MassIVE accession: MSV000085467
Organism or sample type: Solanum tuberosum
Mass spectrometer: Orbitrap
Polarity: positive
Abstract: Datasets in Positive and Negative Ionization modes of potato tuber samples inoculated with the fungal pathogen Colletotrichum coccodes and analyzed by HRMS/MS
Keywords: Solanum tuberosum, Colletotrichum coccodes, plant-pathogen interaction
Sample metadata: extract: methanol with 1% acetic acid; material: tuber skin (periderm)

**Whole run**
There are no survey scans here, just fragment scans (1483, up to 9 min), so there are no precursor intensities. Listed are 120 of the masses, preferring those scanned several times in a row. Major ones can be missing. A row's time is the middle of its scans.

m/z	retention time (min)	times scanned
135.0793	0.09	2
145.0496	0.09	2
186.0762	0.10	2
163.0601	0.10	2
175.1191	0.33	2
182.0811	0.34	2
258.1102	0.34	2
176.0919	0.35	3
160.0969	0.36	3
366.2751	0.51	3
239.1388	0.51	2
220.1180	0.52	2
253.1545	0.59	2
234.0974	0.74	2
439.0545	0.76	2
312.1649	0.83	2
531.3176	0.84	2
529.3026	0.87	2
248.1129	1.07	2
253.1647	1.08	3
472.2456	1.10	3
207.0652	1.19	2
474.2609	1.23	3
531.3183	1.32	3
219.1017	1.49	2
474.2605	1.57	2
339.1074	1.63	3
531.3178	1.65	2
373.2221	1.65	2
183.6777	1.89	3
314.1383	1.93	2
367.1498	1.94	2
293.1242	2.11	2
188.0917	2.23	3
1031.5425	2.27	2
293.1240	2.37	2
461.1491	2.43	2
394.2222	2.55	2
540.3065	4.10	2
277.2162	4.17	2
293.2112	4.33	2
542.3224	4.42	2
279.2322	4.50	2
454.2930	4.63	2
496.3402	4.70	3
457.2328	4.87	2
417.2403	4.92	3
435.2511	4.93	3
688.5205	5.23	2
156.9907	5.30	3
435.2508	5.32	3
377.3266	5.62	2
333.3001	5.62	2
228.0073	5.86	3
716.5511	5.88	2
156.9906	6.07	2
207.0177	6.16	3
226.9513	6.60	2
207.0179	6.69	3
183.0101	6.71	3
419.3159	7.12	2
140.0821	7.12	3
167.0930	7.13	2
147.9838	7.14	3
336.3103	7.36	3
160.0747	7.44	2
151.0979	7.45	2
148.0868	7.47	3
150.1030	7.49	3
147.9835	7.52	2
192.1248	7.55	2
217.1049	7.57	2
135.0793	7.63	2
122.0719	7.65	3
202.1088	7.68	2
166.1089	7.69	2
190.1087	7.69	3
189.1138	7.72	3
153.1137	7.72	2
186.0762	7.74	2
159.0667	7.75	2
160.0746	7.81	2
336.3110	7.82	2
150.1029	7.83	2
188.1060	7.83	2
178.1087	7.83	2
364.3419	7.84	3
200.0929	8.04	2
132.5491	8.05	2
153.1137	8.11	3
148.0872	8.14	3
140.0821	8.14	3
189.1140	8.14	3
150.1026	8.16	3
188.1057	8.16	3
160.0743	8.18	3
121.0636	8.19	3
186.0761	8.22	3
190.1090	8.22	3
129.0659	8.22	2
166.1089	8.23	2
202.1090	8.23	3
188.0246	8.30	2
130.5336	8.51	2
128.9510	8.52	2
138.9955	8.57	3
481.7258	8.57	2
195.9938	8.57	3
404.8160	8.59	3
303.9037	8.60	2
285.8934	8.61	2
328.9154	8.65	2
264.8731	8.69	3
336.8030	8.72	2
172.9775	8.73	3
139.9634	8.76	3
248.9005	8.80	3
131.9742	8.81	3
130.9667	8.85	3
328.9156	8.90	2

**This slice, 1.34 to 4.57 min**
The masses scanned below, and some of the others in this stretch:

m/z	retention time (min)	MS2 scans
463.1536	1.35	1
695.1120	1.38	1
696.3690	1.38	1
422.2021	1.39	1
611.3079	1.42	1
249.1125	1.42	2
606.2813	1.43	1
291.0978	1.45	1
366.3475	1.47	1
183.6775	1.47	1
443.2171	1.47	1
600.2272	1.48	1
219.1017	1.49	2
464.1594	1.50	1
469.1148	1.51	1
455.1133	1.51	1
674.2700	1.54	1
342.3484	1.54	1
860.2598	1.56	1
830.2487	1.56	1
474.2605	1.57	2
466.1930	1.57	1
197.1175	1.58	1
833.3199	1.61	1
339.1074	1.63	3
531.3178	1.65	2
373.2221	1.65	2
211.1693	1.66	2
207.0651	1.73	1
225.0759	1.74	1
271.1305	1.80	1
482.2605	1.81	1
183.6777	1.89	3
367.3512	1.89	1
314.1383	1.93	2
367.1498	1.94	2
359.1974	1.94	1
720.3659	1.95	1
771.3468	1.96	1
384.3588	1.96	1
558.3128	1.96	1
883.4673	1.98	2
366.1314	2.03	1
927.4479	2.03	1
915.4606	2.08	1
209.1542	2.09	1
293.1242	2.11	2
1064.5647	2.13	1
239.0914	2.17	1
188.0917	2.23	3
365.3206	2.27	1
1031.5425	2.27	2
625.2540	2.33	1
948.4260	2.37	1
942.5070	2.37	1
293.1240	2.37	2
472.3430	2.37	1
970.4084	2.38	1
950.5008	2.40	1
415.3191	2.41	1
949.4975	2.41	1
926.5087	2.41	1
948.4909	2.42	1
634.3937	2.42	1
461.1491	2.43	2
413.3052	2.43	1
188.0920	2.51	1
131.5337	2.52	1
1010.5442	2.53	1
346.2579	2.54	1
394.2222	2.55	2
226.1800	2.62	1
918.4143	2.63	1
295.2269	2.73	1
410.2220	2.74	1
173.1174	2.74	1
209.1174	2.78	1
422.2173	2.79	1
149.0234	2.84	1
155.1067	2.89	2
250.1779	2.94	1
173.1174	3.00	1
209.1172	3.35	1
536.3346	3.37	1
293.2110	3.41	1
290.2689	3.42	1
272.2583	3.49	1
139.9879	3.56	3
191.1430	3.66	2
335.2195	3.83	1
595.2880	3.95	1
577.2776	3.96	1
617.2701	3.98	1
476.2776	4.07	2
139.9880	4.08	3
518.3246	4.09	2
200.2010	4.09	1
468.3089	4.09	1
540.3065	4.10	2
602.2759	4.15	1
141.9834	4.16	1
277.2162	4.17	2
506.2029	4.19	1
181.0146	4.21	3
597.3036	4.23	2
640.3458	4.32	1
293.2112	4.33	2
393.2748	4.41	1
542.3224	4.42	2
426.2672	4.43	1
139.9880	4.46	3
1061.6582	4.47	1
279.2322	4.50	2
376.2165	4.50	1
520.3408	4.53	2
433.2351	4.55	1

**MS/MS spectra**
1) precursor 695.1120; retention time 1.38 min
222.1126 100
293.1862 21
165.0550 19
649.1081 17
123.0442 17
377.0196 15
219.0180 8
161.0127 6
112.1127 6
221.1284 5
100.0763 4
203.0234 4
Mass differences fit CH2O2 to 649.1081. Low-mass fragments fit 123.0442 C7H7O2+, 112.1127 C7H14N+.

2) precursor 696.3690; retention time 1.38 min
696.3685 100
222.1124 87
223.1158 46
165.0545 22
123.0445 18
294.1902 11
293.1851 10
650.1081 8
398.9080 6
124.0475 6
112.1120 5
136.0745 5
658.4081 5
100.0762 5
Ion C37H51N4O9+, likely [M+H]+ of C37H50N4O9; structure open. (p = 0.92) Likely class: Phenols. The selected precursor is its M+1 isotope peak.

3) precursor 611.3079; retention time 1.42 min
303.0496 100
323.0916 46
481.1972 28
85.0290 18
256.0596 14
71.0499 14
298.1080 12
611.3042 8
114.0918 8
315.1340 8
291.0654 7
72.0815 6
Ion C32H43N4O8+, likely [M+H]+ of C32H42N4O8; structure open. (p = 0.73).
Structure candidates for C32H42N4O8 [M+H]+, most likely first: COc1cc(C2c3cc(O)c(OC)cc3C=C(C(=O)NCCCCNC(C)=O)C2C(=O)NCCCCNC(C)=O)ccc1O (in silico): 0.18; something else: 0.82
Assigned peaks: 71.0499 C4H7O+; 72.0815 C4H10N+; 85.0290 C4H5O2+; 114.0918 C6H12NO+; 256.0596 C12H8N4O3+•; 291.0654 C18H11O4+; 298.1080 C17H16NO4+; 315.1340 C17H19N2O4+; 323.0916 C19H15O5+; 481.1972 C26H29N2O7+ (C6H14N2O lost); 611.3042 C32H43N4O8+ precursor

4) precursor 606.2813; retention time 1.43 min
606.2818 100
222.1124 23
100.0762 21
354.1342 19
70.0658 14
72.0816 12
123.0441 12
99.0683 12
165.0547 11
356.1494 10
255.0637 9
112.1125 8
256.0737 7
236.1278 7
Low-mass fragments fit 123.0441 C7H7O2+, 112.1125 C7H14N+, 100.0762 C5H10NO+, 72.0816 C4H10N+, 70.0658 C4H8N+. Commonly read as 70.0658 (proline immonium), though other structures fit. Candidate ion formulas, none certain: C33H40N3O8+ 0.11.

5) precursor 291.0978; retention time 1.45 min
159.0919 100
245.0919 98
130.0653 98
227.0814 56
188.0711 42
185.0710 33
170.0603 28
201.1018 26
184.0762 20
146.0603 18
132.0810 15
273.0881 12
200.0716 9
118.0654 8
Tentatively Malonyltryptophan, O=C(O)CC(=O)NC(Cc1c[nH]c2ccccc12)C(=O)O (C14H14N2O5, [M+H]+). (p = 0.68). Likely class: Carboxylic acids and derivatives.
Structure candidates for C14H14N2O5 [M+H]+, most likely first: Malonyltryptophan, O=C(O)CC(=O)NC(Cc1c[nH]c2ccccc12)C(=O)O: 0.68; something else: 0.32
Assigned peaks: 118.0654 C8H8N+ (C6H7NO5 lost); 130.0653 C9H8N+ (C5H7NO5 lost); 132.0810 C9H10N+ (C5H5NO5 lost); 146.0603 C9H8NO+ (C5H7NO4 lost); 159.0919 C10H11N2+ (C4H4O5 lost); 170.0603 C11H8NO+ (C3H7NO4 lost); 184.0762 C12H10NO+ (C2H5NO4 lost); 185.0710 C11H9N2O+ (C3H6O4 lost); 188.0711 C11H10NO2+ (C3H5NO3 lost); 200.0716 C12H10NO2+ (C2H5NO3 lost); 201.1018 C12H13N2O+ (C2H2O4 lost); 227.0814 C13H11N2O2+ (CH2O2 + H2O lost); 245.0919 C13H13N2O3+ (CH2O2 lost); 273.0881 C14H13N2O4+ (H2O lost)

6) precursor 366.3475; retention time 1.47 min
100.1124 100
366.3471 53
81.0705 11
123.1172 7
Candidate ion formulas, none certain: C22H44N3O+ 0.77. Top candidate: [M+H]+ of C22H43N3O. Assuming C22H44N3O+: assigned ions: 123.1172 C9H15+, 100.1124 C6H14N+, 81.0705 C6H9+.

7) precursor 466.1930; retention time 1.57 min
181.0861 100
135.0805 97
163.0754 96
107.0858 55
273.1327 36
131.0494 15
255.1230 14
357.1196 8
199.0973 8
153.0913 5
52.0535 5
Ion C19H32NO12+, likely [M+NH4]+ of C19H28O12; structure open. (p = 0.99).
Assigned peaks: 107.0858 C8H11+; 131.0494 C9H7O+; 135.0805 C9H11O+; 153.0913 C9H13O2+; 163.0754 C10H11O2+; 181.0861 C10H13O3+; 199.0973 C10H15O4+; 255.1230 C13H19O5+; 357.1196 C16H21O9+

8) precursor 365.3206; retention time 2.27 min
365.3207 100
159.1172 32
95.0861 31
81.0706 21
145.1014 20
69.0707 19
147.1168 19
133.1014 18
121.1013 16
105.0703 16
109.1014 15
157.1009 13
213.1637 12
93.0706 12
Composition C27H41+; not identified further. (p = 0.99). Likely class: Steroids and steroid derivatives.
Structure candidates for C27H44O2 [M+H-2H2O]+, most likely first: CC(C)=CCCC(C)C1CCC2C3C(O)C=C4CC(O)CCC4(C)C3CCC12C: 0.09; cholesta-5,7-dien-3beta,25-diol, CC(CCCC(C)(C)O)C1CCC2C3=CC=C4CC(O)CCC4(C)C3CCC21C: 0.04; something else: 0.87
Assigned peaks: 69.0707 C5H9+; 81.0706 C6H9+; 93.0706 C7H9+; 95.0861 C7H11+; 105.0703 C8H9+; 109.1014 C8H13+; 121.1013 C9H13+; 133.1014 C10H13+; 145.1014 C11H13+; 147.1168 C11H15+; 157.1009 C12H13+; 159.1172 C12H15+; 213.1637 C16H21+ (C11H20 lost); 365.3207 C27H41+ precursor

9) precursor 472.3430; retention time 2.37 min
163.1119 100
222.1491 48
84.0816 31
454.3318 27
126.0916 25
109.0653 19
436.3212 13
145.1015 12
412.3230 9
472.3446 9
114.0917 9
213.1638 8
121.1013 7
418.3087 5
Composition C29H46NO4+; not identified further. (p = 0.93). Likely class: Steroids and steroid derivatives.
Assigned peaks: 84.0816 C5H10N+; 109.0653 C7H9O+; 114.0917 C6H12NO+; 121.1013 C9H13+; 126.0916 C7H12NO+; 145.1015 C11H13+; 163.1119 C11H15O+; 213.1638 C16H21+; 222.1491 C13H20NO2+; 412.3230 C27H42NO2+ (C2H4O2 lost); 436.3212 C29H42NO2+ (2 H2O lost); 454.3318 C29H44NO3+ (H2O lost); 472.3446 C29H46NO4+ precursor

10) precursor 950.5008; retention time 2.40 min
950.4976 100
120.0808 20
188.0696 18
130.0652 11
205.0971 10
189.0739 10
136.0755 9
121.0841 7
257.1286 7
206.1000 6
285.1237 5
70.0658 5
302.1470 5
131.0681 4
Low-mass fragments fit 130.0652 C9H8N+, 120.0808 C8H10N+, 70.0658 C4H8N+. Commonly read as 130.0652 (indole methylene), 120.0808 (phenylalanine immonium), 70.0658 (proline immonium), though other structures fit.

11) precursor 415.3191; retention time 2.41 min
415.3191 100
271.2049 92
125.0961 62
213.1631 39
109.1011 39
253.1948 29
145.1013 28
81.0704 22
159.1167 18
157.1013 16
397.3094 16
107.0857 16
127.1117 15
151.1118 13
Mass differences fit H2O to 397.3094. Low-mass fragments fit 159.1167 C12H15+, 157.1013 C12H13+, 151.1118 C10H15O+, 145.1013 C11H13+, 125.0961 C8H13O+, 109.1011 C8H13+, 107.0857 C8H11+, 81.0704 C6H9+.

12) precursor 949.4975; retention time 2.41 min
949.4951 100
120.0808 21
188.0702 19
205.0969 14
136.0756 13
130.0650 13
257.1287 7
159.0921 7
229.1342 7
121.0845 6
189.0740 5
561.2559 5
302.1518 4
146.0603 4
Low-mass fragments fit 159.0921 C10H11N2+, 130.0650 C9H8N+, 120.0808 C8H10N+. Commonly read as 159.0921 (tryptophan immonium), 130.0650 (indole methylene), 120.0808 (phenylalanine immonium), though other structures fit.

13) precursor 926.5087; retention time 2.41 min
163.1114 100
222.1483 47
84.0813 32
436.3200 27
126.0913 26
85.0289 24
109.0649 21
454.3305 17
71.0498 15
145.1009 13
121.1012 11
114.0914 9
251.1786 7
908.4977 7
Ion C47H76NO17+, likely [M+H]+ of C47H75NO17; structure open. (p = 0.82). Likely class: Steroids and steroid derivatives.
Assigned peaks: 71.0498 C4H7O+; 84.0813 C5H10N+; 85.0289 C4H5O2+; 109.0649 C7H9O+; 114.0914 C6H12NO+; 121.1012 C9H13+; 126.0913 C7H12NO+; 145.1009 C11H13+; 163.1114 C11H15O+; 436.3200 C26H44O5+•; 454.3305 C26H46O6+•

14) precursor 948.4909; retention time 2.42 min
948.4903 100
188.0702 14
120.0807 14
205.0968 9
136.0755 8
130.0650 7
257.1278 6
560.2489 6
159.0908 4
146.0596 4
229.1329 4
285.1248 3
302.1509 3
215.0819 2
Appears at about the same time as scan 13, and together they fit one molecule, C47H75NO17, as [M+H]+ there and [M+Na]+ here. That would make the ion C47H75NNaO17+.
Assigned peaks: 120.0807 C8H10N+; 130.0650 C9H8N+; 136.0755 C8H10NO+; 146.0596 C9H8NO+; 188.0702 C11H10NO2+; 285.1248 C19H18NaO+; 302.1509 C18H22O4+•; 948.4903 C47H75NNaO17+ precursor

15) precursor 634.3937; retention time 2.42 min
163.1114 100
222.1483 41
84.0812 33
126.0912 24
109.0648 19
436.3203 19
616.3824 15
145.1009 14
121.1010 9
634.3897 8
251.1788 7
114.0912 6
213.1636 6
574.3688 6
Mass differences fit H2O to 616.3824. Low-mass fragments fit 145.1009 C11H13+, 121.1010 C9H13+, 109.0648 C7H9O+, 84.0812 C5H10N+. Commonly read as 84.0812 (lysine or pipecolate immonium), though other structures fit.

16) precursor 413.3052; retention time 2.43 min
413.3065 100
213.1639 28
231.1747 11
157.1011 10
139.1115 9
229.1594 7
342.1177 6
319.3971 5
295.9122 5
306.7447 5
Best ion formula, uncertain: C27H41O3+. (p = 0.90).
Structure candidates, most likely first: CC(=O)OC1CCC2(C)C(=CCC3C2CCC2(C)C3CC3CCCCC32C(C)=O)C1 as [M+H]+: 0.30; CC(CO)CC1=C2CC3C4CC=C5CC(O)CCC5(C)C4CCC3(C)C2C(C)C1=O as [M+H]+: 0.09; CC(C)CC1(O)CC(C)C2C1C(=O)C1C3C(O)C(O)C4CC(O)CCC4(C)C3CCC12C as [M+H-2H2O]+: 0.05; something else: 0.56
Assigned peaks: 139.1115 C9H15O+; 157.1011 C12H13+; 213.1639 C16H21+; 229.1594 C16H21O+ (C11H20O2 lost); 231.1747 C16H23O+ (C11H18O2 lost); 413.3065 C27H41O3+ precursor

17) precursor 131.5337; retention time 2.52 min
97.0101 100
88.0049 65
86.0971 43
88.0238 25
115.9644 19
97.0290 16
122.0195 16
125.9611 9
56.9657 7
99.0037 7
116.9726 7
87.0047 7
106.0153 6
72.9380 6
No annotation.

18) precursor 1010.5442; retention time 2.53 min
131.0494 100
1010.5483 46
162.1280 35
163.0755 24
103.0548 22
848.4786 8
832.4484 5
Low-mass fragments fit 162.1280 C11H16N+, 103.0548 C8H7+.

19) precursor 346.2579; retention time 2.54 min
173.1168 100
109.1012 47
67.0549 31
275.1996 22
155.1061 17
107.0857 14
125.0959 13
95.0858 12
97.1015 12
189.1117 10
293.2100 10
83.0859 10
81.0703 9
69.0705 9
Ion C18H36NO5+, likely [M+NH4]+ of C18H32O5; structure open. (p = 0.86). Likely class: Fatty Acyls.
Assigned peaks: 67.0549 C5H7+; 69.0705 C5H9+; 81.0703 C6H9+; 83.0859 C6H11+; 95.0858 C7H11+; 97.1015 C7H13+; 107.0857 C8H11+; 109.1012 C8H13+; 125.0959 C8H13O+; 155.1061 C9H15O2+ (C9H21NO3 lost); 173.1168 C9H17O3+ (C9H19NO2 lost); 189.1117 C9H17O4+ (C9H19NO lost)

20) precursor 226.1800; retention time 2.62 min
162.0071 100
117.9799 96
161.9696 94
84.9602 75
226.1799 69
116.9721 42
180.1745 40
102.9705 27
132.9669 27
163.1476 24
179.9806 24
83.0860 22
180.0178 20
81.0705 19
Composition C13H24NO2+; not identified further. A better scan would help confirm this. Much of the strong signal is not assigned to this ion.

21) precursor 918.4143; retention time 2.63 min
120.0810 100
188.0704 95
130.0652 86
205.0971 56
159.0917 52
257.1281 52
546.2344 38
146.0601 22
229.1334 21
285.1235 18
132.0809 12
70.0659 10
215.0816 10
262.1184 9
Ion C48H56N9O10+, likely [M+H]+ of C48H55N9O10; structure open. (p = 0.75).
Assigned peaks: 70.0659 C4H8N+; 120.0810 C8H10N+; 130.0652 C9H8N+; 132.0809 C9H10N+; 146.0601 C9H8NO+; 159.0917 C10H11N2+; 188.0704 C11H10NO2+; 205.0971 C11H13N2O2+; 215.0816 C12H11N2O2+; 229.1334 C14H17N2O+; 262.1184 C13H16N3O3+; 285.1235 C16H17N2O3+

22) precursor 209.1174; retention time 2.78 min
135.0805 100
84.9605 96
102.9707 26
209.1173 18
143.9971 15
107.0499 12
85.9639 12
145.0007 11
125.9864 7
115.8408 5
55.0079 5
Composition C12H17O3+; not identified further. May be an in-source fragment. Much of the strong signal is not assigned to this ion.

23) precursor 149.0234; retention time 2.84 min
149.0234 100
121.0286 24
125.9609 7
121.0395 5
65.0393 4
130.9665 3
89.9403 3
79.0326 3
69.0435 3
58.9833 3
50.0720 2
Composition C8H5O3+; not identified further.

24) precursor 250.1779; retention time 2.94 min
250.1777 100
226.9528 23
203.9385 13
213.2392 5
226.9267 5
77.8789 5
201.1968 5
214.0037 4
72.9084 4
Reads as inorganic or metal-containing ion. (p = 0.80)

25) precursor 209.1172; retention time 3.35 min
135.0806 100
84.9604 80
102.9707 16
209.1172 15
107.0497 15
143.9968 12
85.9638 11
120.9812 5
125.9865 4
Best ion formula, uncertain: C12H17O3+. The call may need more than this one scan.

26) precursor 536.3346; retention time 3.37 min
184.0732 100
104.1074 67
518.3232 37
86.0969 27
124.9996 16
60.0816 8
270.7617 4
Tentatively the lipid LPC 18:2;O (C26H50NO8P, [M+H]+). (p = 0.95).
Assigned peaks: 60.0816 C3H10N+; 86.0969 C5H12N+; 104.1074 C5H14NO+; 124.9996 C2H6O4P+; 184.0732 C5H15NO4P+; 518.3232 C26H49NO7P+ (H2O lost)

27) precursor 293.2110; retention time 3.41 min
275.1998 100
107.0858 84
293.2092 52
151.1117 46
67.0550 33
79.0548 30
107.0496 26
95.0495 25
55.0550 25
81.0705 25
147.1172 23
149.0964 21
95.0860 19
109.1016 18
Composition C18H29O3+; not identified further. (p = 1.00).
Assigned peaks: 55.0550 C4H7+; 67.0550 C5H7+; 79.0548 C6H7+; 81.0705 C6H9+; 95.0495 C6H7O+ (C12H22O2 lost); 95.0860 C7H11+ (C11H18O3 lost); 107.0496 C7H7O+ (C11H22O2 lost); 107.0858 C8H11+ (C10H18O3 lost); 109.1016 C8H13+ (C10H16O3 lost); 147.1172 C11H15+ (C7H14O3 lost); 149.0964 C10H13O+ (C8H16O2 lost); 151.1117 C10H15O+ (C8H14O2 lost); 293.2092 C18H29O3+ precursor

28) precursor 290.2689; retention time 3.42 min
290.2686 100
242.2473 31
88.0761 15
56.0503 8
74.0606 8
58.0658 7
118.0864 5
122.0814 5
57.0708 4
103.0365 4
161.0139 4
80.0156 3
Ion C16H36NO3+, likely [M+H]+ of C16H35NO3; structure open. (p = 0.88). Likely class: Organonitrogen compounds.
Structure candidates for C16H35NO3 [M+H]+, most likely first: N,N-bis(2-hydroxyethyl)dodecan-1-amine oxide, CCCCCCCCCCCC[N+]([O-])(CCO)CCO: 0.49; something else: 0.51
Assigned peaks: 56.0503 C3H6N+; 57.0708 C4H9+; 58.0658 C3H8N+; 74.0606 C3H8NO+; 88.0761 C4H10NO+; 118.0864 C5H12NO2+ (C11H24O lost); 122.0814 C4H12NO3+ (C12H24 lost); 290.2686 C16H36NO3+ precursor

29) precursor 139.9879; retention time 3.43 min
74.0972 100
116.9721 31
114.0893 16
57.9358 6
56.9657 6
Reads as inorganic or metal-containing ion. A better scan would help confirm this. (p = 0.78)

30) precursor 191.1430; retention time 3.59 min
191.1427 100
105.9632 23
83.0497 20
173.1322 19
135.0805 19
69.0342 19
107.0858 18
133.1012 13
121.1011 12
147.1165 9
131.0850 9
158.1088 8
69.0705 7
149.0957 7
Ion C13H19O+, likely [M+H]+ of C13H18O; structure open. (p = 0.85).
Structure candidates for C13H18O [M+H]+, most likely first: Damascenone, CC=CC(=O)C1=C(C)C=CCC1(C)C: 0.42; 4-[(E)-but-2-enylidene]-3,5,5-trimethylcyclohex-2-en-1-one, CC=CC=C1C(C)=CC(=O)CC1(C)C: 0.19; 1,5,9-trimethylbicyclo[4.3.1]deca-4,8-dien-3-one, CC1=CC(=O)CC2(C)CC1CC=C2C: 0.06; 4,8,8a-trimethyl-1,4a,5,6-tetrahydronaphthalen-2-one, CC1=CC(=O)CC2(C)C(C)=CCCC12: 0.05; something else: 0.28
Assigned peaks: 69.0342 C4H5O+ (C9H14 lost); 69.0705 C5H9+ (C8H10O lost); 83.0497 C5H7O+ (C8H12 lost); 107.0858 C8H11+ (C5H8O lost); 121.1011 C9H13+ (C4H6O lost); 131.0850 C10H11+ (C3H8O lost); 133.1012 C10H13+ (C3H6O lost); 135.0805 C9H11O+ (C4H8 lost); 147.1165 C11H15+ (C2H4O lost); 149.0957 C10H13O+ (C3H6 lost); 158.1088 C12H14+•; 173.1322 C13H17+ (H2O lost); 191.1427 C13H19O+ precursor

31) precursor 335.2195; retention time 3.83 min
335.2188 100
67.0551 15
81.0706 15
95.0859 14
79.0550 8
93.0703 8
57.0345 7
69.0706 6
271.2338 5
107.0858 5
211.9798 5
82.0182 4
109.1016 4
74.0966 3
Ion C18H32NaO4+, likely [M+Na]+ of C18H32O4; structure open. (p = 0.72).
Assigned peaks: 57.0345 C3H5O+; 67.0551 C5H7+; 69.0706 C5H9+; 79.0550 C6H7+; 81.0706 C6H9+; 93.0703 C7H9+; 95.0859 C7H11+; 107.0858 C8H11+; 109.1016 C8H13+; 335.2188 C18H32NaO4+ precursor

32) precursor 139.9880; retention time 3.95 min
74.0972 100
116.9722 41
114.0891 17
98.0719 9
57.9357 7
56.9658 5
Reads as inorganic or metal-containing ion. A better scan would help confirm this. (p = 0.78)

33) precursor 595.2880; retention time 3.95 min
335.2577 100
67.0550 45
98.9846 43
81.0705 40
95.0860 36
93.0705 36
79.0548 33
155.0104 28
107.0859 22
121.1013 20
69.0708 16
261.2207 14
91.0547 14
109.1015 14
Tentatively the lipid LPI 18:3 (C27H47O12P, [M+H]+). (p = 0.70).
Assigned peaks: 67.0550 C5H7+; 69.0708 C5H9+; 79.0548 C6H7+; 81.0705 C6H9+; 91.0547 C7H7+; 93.0705 C7H9+; 95.0860 C7H11+; 98.9846 H4O4P+; 107.0859 C8H11+; 109.1015 C8H13+; 121.1013 C9H13+; 155.0104 C3H8O5P+; 335.2577 C21H35O3+

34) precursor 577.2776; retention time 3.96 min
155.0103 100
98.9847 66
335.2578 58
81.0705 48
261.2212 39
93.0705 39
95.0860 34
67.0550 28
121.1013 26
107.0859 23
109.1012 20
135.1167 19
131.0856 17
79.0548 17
Appears at about the same time as scan 33, and together they fit one molecule, C27H47O12P, as [M+H]+ there and [M+H-H2O]+ here. That would make the ion C27H46O11P+.
Assigned peaks: 67.0550 C5H7+; 79.0548 C6H7+; 81.0705 C6H9+; 93.0705 C7H9+; 95.0860 C7H11+; 98.9847 H4O4P+; 107.0859 C8H11+; 109.1012 C8H13+; 121.1013 C9H13+; 131.0856 C10H11+; 135.1167 C10H15+; 155.0103 C3H8O5P+; 261.2212 C18H29O+; 335.2578 C21H35O3+

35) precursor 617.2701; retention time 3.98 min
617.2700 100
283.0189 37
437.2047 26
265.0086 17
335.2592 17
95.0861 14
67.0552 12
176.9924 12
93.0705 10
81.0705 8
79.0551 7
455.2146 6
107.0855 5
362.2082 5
Appears at about the same time as scan 33, and together they fit one molecule, C27H47O12P, as [M+H]+ there and [M+Na]+ here. Tentatively the lipid LPI 18:3 (C27H47O12P, [M+Na]+). (p = 0.68).
Assigned peaks: 67.0552 C5H7+; 79.0551 C6H7+; 81.0705 C6H9+; 93.0705 C7H9+; 95.0861 C7H11+; 107.0855 C8H11+; 176.9924 C3H7NaO5P+; 265.0086 C6H11NaO8P+; 283.0189 C6H13NaO9P+; 335.2592 C21H35O3+; 617.2700 C27H47NaO12P+ precursor

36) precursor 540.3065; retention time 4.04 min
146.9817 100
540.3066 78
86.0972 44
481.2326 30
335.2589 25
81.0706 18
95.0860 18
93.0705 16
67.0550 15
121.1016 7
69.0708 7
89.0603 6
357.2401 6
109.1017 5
Tentatively the lipid LPC 18:3 (C26H48NO7P, [M+Na]+). (p = 0.63).
Assigned peaks: 67.0550 C5H7+; 69.0708 C5H9+; 81.0706 C6H9+; 86.0972 C5H12N+; 93.0705 C7H9+; 95.0860 C7H11+; 109.1017 C8H13+; 121.1016 C9H13+; 146.9817 C2H5NaO4P+; 335.2589 C21H35O3+; 481.2326 C23H39NaO7P+ (C3H9N lost); 540.3066 C26H48NNaO7P+ precursor

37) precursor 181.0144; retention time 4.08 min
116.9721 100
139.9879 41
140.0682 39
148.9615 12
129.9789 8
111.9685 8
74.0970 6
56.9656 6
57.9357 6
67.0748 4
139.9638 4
Reads as inorganic or metal-containing ion. (p = 0.80)

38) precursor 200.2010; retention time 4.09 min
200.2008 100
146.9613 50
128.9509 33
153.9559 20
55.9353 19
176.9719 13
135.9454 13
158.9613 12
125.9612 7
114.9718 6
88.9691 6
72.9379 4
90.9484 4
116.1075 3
Best ion formula, uncertain: C12H26NO+. Much of the strong signal is not assigned to this ion.

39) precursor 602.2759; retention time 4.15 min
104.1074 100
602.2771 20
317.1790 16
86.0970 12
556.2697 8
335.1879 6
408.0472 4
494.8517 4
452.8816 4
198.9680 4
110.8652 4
Candidate ion formulas, none certain: C35H40NO8+ 0.64. Top candidate: [M+H]+ of C35H39NO8. Assuming C35H40NO8+: peaks explained: 556.2697 C34H38NO6+, 104.1074 C5H14NO+, 86.0970 C5H12N+.

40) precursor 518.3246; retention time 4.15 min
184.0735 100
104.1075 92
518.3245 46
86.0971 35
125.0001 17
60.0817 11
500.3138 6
Comes out with scan 36, and the two masses fit one molecule, C26H48NO7P, as [M+Na]+ there and [M+H]+ here. lysophosphatidylcholine; LPC 18:3; C26H48NO7P; [M+H]+.
Assigned peaks: 60.0817 C3H10N+; 86.0971 C5H12N+; 104.1075 C5H14NO+; 125.0001 C2H6O4P+; 184.0735 C5H15NO4P+; 500.3138 C26H47NO6P+ (H2O lost); 518.3245 C26H49NO7P+ precursor

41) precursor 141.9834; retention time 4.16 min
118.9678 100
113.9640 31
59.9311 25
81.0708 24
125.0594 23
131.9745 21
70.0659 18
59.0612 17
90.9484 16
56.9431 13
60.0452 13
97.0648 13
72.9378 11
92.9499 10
Reads as chromium adduct ion (CrC2H6N2O2+). (p = 0.71)

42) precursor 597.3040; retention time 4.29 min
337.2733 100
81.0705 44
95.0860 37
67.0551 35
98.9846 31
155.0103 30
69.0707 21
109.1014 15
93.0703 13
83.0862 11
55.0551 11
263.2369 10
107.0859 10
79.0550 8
Tentatively the lipid LPI 18:2 (C27H49O12P, [M+H]+). (p = 0.59).
Assigned peaks: 55.0551 C4H7+; 67.0551 C5H7+; 69.0707 C5H9+; 79.0550 C6H7+; 81.0705 C6H9+; 83.0862 C6H11+; 93.0703 C7H9+; 95.0860 C7H11+; 98.9846 H4O4P+; 107.0859 C8H11+; 109.1014 C8H13+; 155.0103 C3H8O5P+; 263.2369 C18H31O+; 337.2733 C21H37O3+

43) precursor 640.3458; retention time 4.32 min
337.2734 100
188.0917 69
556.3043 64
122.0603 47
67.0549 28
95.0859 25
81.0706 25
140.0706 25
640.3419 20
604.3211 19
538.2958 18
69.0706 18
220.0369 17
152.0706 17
Ion C29H55NO12P+, likely [M+H]+ of C29H54NO12P; structure open. (p = 0.89).
Structure candidates for C29H54NO12P [M+H]+, most likely first: CCCCCC=CCC=CCCCCCCCC(=O)OCC(O)COP(=O)(O)OCCNCC1(O)OCC(O)C(O)C1O: 0.39; CCCCCC=CCC=CCCCCCCCC(=O)OC(CO)COP(=O)(O)OCCNCC1(O)OCC(O)C(O)C1O: 0.27; Hexosyl LPE 18:2, CCCCCC=CCC=CCCCCCCCC(=O)OC(CO)COP(=O)(O)OCCNC1OC(CO)C(O)C(O)C1O: 0.06; something else: 0.28
Assigned peaks: 67.0549 C5H7+; 69.0706 C5H9+; 81.0706 C6H9+; 95.0859 C7H11+; 122.0603 C7H8NO+; 140.0706 C7H10NO2+; 152.0706 C8H10NO2+; 188.0917 C8H14NO4+; 220.0369 C7H11NO5P+; 337.2734 C21H37O3+; 538.2958 C28H45NO7P+; 556.3043 C28H47NO8P+; 640.3419 C29H55NO12P+ precursor

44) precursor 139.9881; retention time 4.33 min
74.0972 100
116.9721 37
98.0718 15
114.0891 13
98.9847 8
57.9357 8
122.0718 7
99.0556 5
Reads as inorganic or metal-containing ion. A better scan would help confirm this. (p = 0.78)

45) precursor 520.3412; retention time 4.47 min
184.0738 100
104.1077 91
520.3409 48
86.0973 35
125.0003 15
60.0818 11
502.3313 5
Level 3: LPC 18:2 | C26H50NO7P | [M+H]+.
Assigned peaks: 60.0818 C3H10N+; 86.0973 C5H12N+; 104.1077 C5H14NO+; 125.0003 C2H6O4P+; 184.0738 C5H15NO4P+; 502.3313 C26H49NO6P+ (H2O lost); 520.3409 C26H51NO7P+ precursor

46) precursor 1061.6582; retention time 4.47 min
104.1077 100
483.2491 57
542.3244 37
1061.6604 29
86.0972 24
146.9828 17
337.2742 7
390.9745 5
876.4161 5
Elutes with scan 45, and the two masses fit one molecule, C26H50NO7P, as [M+H]+ there and [2M+Na]+ here. So this ion is probably C52H100N2NaO14P2+.
Assigned peaks: 86.0972 C5H12N+; 104.1077 C5H14NO+; 146.9828 C2H5NaO4P+; 1061.6604 C52H100N2NaO14P2+ precursor

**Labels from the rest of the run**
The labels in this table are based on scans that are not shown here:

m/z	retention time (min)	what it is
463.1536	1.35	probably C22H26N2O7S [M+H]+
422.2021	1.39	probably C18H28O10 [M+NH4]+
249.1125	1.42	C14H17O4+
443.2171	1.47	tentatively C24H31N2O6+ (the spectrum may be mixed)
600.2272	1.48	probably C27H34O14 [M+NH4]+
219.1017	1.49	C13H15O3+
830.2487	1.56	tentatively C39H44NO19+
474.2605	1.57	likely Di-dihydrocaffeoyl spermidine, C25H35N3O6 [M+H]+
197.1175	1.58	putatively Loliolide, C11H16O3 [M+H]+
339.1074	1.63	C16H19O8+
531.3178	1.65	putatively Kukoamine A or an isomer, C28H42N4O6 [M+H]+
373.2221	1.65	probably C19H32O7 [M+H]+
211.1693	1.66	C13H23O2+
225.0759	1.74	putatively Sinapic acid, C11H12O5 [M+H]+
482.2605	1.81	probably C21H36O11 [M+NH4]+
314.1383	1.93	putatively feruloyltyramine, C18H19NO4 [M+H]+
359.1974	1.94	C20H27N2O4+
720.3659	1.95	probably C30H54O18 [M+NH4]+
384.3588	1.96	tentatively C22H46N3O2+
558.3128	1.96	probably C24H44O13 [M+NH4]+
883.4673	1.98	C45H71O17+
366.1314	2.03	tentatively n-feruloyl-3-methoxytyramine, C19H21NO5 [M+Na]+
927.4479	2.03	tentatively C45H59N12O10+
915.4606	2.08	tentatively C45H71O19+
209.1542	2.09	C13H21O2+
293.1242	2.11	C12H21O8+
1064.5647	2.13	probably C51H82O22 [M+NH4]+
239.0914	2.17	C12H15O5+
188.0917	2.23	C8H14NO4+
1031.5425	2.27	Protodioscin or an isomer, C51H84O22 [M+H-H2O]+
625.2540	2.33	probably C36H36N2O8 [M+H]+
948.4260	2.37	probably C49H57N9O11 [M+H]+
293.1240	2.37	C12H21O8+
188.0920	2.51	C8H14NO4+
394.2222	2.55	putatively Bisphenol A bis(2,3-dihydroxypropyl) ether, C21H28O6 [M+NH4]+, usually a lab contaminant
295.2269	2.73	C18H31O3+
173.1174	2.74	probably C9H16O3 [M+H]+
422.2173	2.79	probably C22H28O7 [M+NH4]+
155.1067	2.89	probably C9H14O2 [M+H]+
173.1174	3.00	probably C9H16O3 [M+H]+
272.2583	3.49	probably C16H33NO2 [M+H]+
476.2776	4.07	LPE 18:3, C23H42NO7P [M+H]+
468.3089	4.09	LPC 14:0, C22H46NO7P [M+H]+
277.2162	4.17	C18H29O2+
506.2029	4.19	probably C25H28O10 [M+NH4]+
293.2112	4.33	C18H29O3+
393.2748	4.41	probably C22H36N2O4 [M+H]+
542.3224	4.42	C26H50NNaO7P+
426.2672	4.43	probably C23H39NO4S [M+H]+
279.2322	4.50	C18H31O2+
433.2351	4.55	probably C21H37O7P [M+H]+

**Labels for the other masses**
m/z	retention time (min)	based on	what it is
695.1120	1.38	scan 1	unknown
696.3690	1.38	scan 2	perhaps an isotope peak of C37H51N4O9+
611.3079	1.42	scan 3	probably C32H42N4O8 [M+H]+
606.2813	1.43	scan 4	unknown
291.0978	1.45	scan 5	tentatively Malonyltryptophan, C14H14N2O5 [M+H]+
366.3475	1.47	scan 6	unknown
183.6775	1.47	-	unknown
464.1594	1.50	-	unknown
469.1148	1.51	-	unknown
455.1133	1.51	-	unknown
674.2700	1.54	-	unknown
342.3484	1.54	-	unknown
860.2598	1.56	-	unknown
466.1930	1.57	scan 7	probably C19H28O12 [M+NH4]+
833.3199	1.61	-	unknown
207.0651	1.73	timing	probably [M+H-H2O]+ of the molecule that gives 225.0759 (putatively Sinapic acid)
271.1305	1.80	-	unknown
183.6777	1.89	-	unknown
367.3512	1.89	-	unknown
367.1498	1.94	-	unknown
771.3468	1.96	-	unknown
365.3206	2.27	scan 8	C27H41+
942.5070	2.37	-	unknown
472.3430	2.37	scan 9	C29H46NO4+
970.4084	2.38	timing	probably [M+Na]+ of the molecule that gives 948.4260 (C49H57N9O11)
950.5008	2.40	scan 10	unknown
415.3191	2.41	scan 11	unknown
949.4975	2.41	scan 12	unknown
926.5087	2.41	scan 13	probably C47H75NO17 [M+H]+
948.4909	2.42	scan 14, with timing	probably [M+Na]+ of the molecule that gives 926.5087 (C47H75NO17)
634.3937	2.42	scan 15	unknown
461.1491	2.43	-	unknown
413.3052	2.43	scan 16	tentatively C27H41O3+
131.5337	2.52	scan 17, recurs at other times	unknown (perhaps background, or a peak's tail)
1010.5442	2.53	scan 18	unknown
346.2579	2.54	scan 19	probably C18H32O5 [M+NH4]+
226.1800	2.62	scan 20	probably C13H24NO2+ (the spectrum may be mixed)
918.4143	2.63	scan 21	probably C48H55N9O10 [M+H]+
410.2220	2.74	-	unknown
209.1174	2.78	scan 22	probably C12H17O3+ (the spectrum may be mixed)
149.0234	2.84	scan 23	probably C8H5O3+
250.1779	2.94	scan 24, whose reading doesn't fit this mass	unknown
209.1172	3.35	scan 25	tentatively C12H17O3+
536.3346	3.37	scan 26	tentatively LPC 18:2;O, C26H50NO8P [M+H]+
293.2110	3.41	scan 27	C18H29O3+
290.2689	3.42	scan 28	probably C16H35NO3 [M+H]+
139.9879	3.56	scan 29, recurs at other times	probably an inorganic or metal-containing ion (perhaps background, or a peak's tail)
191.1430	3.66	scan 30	probably C13H18O [M+H]+
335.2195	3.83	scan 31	probably C18H32O4 [M+Na]+
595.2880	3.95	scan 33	tentatively LPI 18:3, C27H47O12P [M+H]+
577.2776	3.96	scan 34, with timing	probably [M+H-H2O]+ of the molecule that gives 595.2880 (tentatively LPI 18:3)
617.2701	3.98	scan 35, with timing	probably [M+Na]+ of the molecule that gives 595.2880 (tentatively LPI 18:3)
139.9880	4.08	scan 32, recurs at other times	probably an inorganic or metal-containing ion (perhaps background, or a peak's tail)
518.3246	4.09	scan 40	LPC 18:3, C26H48NO7P [M+H]+
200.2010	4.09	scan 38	tentatively C12H26NO+ (the spectrum may be mixed)
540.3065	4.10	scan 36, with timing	probably [M+Na]+ of the molecule that gives 518.3246 (LPC 18:3)
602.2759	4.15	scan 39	unknown
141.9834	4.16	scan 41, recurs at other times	probably a chromium adduct ion (perhaps background, or a peak's tail)
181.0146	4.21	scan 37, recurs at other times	probably an inorganic or metal-containing ion (perhaps background, or a peak's tail)
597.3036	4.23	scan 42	tentatively LPI 18:2, C27H49O12P [M+H]+
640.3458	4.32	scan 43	probably C29H54NO12P [M+H]+
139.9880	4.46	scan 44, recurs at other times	probably an inorganic or metal-containing ion (perhaps background, or a peak's tail)
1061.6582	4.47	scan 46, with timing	probably [2M+Na]+ of the molecule that gives 520.3408 (LPC 18:2)
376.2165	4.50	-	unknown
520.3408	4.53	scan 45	LPC 18:2, C26H50NO7P [M+H]+

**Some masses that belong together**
- At 1.74 min, 2 masses probably come from one molecule, putatively Sinapic acid (C11H12O5): 225.0759 [M+H]+ and 207.0651 [M+H-H2O]+.
- At 2.37 min, 2 masses probably come from one molecule, C49H57N9O11: 948.4260 [M+H]+ and 970.4084 [M+Na]+.
- At 2.41 min, 2 masses probably come from one molecule, C47H75NO17: 926.5087 [M+H]+ and 948.4909 [M+Na]+.
- At 3.95 min, 3 masses probably come from one molecule, tentatively LPI 18:3 (C27H47O12P): 595.2880 [M+H]+, 617.2701 [M+Na]+ and 577.2776 [M+H-H2O]+.
- At 4.09 min, 2 masses probably come from one molecule, LPC 18:3 (C26H48NO7P): 518.3246 [M+H]+ and 540.3065 [M+Na]+.
- At 4.53 min, 2 masses probably come from one molecule, LPC 18:2 (C26H50NO7P): 520.3408 [M+H]+ and 1061.6582 [2M+Na]+.